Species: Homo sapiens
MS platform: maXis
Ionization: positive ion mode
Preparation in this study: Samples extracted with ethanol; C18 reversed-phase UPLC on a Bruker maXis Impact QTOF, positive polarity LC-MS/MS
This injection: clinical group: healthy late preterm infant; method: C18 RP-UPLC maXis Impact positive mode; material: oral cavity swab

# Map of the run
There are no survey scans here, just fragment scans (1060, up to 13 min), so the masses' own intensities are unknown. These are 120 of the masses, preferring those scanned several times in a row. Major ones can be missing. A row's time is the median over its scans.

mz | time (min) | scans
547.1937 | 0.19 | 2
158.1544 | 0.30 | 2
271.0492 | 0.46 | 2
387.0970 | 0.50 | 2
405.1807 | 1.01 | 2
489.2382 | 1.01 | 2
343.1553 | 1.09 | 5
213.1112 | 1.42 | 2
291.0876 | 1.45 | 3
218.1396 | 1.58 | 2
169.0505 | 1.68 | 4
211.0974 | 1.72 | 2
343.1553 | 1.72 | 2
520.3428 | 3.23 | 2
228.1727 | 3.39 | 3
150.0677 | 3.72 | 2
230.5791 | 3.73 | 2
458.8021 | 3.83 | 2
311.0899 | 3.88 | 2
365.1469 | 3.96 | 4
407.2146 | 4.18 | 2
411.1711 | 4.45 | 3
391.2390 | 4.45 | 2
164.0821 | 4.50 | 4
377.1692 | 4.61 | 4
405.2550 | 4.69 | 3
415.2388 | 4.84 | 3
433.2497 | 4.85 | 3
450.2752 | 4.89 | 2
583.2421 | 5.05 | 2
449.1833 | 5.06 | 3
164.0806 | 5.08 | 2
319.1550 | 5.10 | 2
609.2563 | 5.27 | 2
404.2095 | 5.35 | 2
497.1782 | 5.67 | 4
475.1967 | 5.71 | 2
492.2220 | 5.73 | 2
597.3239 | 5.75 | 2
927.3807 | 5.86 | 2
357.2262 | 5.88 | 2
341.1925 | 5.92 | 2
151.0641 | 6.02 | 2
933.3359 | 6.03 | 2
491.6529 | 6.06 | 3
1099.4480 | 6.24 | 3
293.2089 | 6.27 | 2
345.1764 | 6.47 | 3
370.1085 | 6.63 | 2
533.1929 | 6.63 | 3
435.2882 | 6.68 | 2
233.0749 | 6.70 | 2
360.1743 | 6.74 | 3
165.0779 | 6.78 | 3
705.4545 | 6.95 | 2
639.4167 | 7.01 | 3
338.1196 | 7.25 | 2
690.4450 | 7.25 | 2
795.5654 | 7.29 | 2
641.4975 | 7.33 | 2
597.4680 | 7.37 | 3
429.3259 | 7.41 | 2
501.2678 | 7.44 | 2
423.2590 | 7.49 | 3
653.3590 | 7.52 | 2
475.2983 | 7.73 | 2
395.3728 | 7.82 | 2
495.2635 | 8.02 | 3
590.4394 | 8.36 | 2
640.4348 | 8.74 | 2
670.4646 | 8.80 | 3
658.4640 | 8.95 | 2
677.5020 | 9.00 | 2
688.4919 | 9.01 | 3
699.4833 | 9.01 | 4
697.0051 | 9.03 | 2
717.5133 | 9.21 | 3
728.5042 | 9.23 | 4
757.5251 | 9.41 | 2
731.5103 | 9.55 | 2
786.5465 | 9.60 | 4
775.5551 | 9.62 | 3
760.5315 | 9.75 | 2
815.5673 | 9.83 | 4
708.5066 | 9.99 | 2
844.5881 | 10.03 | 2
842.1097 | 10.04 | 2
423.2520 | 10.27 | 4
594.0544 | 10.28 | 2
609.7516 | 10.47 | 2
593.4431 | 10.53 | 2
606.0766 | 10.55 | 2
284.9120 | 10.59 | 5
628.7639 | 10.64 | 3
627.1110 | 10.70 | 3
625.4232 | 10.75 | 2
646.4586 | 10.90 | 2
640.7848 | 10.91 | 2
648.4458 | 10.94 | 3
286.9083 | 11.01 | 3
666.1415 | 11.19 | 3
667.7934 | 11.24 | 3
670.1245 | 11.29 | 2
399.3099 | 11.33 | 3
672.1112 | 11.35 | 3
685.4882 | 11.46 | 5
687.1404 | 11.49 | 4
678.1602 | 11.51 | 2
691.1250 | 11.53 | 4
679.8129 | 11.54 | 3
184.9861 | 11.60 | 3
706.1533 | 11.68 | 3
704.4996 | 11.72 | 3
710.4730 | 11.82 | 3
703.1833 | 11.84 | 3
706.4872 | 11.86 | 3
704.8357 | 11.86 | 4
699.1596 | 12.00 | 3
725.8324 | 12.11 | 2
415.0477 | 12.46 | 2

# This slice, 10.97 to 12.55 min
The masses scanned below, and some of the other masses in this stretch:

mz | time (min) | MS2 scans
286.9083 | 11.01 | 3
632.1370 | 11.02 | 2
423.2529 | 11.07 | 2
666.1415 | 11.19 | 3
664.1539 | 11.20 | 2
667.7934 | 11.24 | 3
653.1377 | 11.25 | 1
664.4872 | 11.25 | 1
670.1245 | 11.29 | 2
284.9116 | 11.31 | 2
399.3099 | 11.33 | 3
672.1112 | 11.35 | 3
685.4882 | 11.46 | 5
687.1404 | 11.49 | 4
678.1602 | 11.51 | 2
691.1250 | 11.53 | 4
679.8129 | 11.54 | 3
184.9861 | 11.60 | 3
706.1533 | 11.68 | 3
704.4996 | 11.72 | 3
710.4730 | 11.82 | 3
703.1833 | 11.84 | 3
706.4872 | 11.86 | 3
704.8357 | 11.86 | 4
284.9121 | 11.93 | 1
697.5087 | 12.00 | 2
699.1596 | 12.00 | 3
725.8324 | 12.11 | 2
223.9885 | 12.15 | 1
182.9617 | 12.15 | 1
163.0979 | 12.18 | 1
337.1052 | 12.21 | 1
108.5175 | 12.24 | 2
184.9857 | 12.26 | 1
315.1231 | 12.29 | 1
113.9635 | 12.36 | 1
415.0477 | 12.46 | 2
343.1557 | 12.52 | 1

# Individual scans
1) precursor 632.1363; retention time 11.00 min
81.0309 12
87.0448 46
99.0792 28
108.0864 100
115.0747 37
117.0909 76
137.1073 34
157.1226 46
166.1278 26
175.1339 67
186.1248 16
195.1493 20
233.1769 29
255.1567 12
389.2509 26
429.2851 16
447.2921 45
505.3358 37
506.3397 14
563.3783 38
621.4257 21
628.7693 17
Fragments with one fitting formula: 87.0448 C4H7O2+.

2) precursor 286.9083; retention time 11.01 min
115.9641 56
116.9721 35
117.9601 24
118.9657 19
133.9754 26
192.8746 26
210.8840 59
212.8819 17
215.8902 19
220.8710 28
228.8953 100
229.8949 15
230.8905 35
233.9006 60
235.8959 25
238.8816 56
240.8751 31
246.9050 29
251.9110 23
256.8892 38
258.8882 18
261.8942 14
Likely inorganic or metal-containing ion.

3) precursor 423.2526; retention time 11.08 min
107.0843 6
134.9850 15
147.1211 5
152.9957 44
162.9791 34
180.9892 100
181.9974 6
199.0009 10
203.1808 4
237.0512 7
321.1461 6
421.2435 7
Tentatively dibutyl 2-dibutoxyphosphorylbutanedioate, CCCCOC(=O)CC(C(=O)OCCCC)P(=O)(OCCCC)OCCCC (C20H39O7P, [M+H]+). This scan alone may not settle the call.
Annotated peaks:
107.0843 = C8H11+
134.9850 = C3H4O4P+
152.9957 = C3H6O5P+
162.9791 = C4H4O5P+
180.9892 = C4H6O6P+
203.1808 = C15H23+
237.0512 = C8H14O6P+
321.1461 = C14H26O6P+
Possible structures for C20H39O7P [M+H]+ (probability):
0.57 dibutyl 2-dibutoxyphosphorylbutanedioate, CCCCOC(=O)CC(C(=O)OCCCC)P(=O)(OCCCC)OCCCC
0.43 not listed

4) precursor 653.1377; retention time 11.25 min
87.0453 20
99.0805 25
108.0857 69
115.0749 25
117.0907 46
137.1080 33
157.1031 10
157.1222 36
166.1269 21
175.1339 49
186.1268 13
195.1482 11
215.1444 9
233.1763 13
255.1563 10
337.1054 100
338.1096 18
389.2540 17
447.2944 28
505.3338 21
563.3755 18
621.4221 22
Fragments with one fitting formula: 87.0453 C4H7O2+.

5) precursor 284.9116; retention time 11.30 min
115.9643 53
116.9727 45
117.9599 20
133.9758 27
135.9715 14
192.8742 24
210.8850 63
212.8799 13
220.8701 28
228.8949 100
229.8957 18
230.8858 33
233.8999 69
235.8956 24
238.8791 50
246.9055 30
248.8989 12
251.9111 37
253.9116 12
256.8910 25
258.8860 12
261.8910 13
Likely inorganic or metal-containing ion.

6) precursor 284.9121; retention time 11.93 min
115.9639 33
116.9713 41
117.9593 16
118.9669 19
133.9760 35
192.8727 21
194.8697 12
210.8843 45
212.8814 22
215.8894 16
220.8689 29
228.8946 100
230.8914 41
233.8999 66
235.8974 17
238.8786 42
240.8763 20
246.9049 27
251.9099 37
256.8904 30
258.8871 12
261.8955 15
Likely inorganic or metal-containing ion.

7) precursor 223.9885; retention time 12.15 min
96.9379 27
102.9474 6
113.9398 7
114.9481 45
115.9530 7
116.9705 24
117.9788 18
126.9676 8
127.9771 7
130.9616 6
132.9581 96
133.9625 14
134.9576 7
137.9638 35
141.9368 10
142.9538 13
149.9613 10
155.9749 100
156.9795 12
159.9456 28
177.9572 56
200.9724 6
Likely inorganic or metal-containing ion.

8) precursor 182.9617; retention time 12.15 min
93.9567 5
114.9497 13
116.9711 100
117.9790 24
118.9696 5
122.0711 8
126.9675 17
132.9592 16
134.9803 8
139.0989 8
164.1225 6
Likely inorganic or metal-containing ion.

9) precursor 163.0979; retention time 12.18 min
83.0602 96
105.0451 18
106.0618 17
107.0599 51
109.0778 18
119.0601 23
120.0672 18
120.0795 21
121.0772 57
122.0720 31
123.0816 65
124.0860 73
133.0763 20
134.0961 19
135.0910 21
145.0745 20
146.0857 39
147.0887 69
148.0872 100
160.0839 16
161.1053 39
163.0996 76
The ion is C8H11N4+.

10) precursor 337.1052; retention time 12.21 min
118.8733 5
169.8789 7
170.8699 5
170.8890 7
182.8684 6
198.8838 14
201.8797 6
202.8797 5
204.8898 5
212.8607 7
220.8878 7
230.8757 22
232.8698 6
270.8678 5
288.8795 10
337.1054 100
Best ion formula, uncertain: C18H18NaO5+. This scan alone may not settle the call.

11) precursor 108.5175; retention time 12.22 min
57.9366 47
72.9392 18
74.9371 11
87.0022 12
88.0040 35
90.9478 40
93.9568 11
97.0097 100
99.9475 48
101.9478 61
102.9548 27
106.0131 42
Likely inorganic or metal-containing ion. This scan alone may not settle the call.

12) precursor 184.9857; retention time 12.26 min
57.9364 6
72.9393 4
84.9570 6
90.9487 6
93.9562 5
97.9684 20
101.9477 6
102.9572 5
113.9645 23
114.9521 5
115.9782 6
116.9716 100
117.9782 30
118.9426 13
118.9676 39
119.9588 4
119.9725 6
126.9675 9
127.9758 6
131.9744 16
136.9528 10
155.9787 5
Likely inorganic or metal-containing ion.

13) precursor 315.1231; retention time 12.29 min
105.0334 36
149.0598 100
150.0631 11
[M+H]+ of C18H18O5, probably Diethylene glycol dibenzoate, O=C(OCCOCCOC(=O)c1ccccc1)c1ccccc1. This scan alone may not settle the call.
Annotated peaks:
105.0334 = C7H5O+ benzoyl
149.0598 = C9H9O2+ (*CCOC(=O)c1ccccc1)
Possible structures for C18H18O5 [M+H]+ (probability):
0.85 Diethylene glycol dibenzoate, O=C(OCCOCCOC(=O)c1ccccc1)c1ccccc1
0.15 not listed

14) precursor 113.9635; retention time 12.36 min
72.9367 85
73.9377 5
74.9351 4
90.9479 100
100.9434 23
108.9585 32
Likely inorganic or metal-containing ion.

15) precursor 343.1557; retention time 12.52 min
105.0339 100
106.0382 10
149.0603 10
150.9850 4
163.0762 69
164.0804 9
Tentatively Di(propylene glycol) dibenzoate, CC(COCC(C)OC(=O)c1ccccc1)OC(=O)c1ccccc1 (C20H22O5, [M+H]+). Likely class: Benzene and substituted derivatives.
Annotated peaks:
105.0339 = C7H5O+
149.0603 = C9H9O2+
163.0762 = C10H11O2+
Possible structures for C20H22O5 [M+H]+ (probability):
0.59 Di(propylene glycol) dibenzoate, CC(COCC(C)OC(=O)c1ccccc1)OC(=O)c1ccccc1
0.11 2-(2-benzoyloxypropoxy)propyl benzoate, CC(COC(=O)c1ccccc1)OCC(C)OC(=O)c1ccccc1
0.10 3-(3-benzoyloxypropoxy)propyl benzoate, O=C(OCCCOCCCOC(=O)c1ccccc1)c1ccccc1
0.09 2-(1-benzoyloxypropan-2-yloxy)propyl benzoate, CC(COC(=O)c1ccccc1)OC(C)COC(=O)c1ccccc1
0.11 not listed

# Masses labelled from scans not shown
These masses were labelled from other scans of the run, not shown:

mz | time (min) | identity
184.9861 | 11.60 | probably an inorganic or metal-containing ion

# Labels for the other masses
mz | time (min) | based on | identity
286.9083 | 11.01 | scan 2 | probably an inorganic or metal-containing ion
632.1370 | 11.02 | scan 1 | unlabelled
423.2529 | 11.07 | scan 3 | tentatively dibutyl 2-dibutoxyphosphorylbutanedioate, C20H39O7P [M+H]+, usually a lab contaminant
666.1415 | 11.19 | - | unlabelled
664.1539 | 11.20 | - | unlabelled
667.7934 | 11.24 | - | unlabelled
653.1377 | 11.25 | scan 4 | unlabelled
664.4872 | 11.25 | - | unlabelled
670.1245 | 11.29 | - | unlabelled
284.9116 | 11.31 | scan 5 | probably an inorganic or metal-containing ion
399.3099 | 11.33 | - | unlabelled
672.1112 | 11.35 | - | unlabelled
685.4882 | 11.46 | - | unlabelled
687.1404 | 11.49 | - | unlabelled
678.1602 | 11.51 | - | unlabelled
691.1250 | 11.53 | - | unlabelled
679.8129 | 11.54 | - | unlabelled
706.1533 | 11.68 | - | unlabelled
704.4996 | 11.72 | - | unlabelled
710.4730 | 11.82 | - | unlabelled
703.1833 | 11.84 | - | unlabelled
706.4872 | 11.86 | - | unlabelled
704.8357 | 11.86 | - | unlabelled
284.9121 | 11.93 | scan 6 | probably an inorganic or metal-containing ion
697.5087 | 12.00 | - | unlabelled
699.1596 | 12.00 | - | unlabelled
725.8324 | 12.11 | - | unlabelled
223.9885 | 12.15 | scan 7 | probably an inorganic or metal-containing ion
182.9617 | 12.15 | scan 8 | probably an inorganic or metal-containing ion
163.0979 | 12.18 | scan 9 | probably C8H11N4+
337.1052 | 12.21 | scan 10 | tentatively C18H18NaO5+
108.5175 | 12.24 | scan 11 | probably an inorganic or metal-containing ion
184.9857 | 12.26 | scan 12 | probably an inorganic or metal-containing ion
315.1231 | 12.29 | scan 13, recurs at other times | likely Diethylene glycol dibenzoate, C18H18O5 [M+H]+, usually a lab contaminant (perhaps background, or a peak's tail)
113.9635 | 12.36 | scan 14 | probably an inorganic or metal-containing ion
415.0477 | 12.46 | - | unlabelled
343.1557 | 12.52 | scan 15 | tentatively Di(propylene glycol) dibenzoate, C20H22O5 [M+H]+, usually a lab contaminant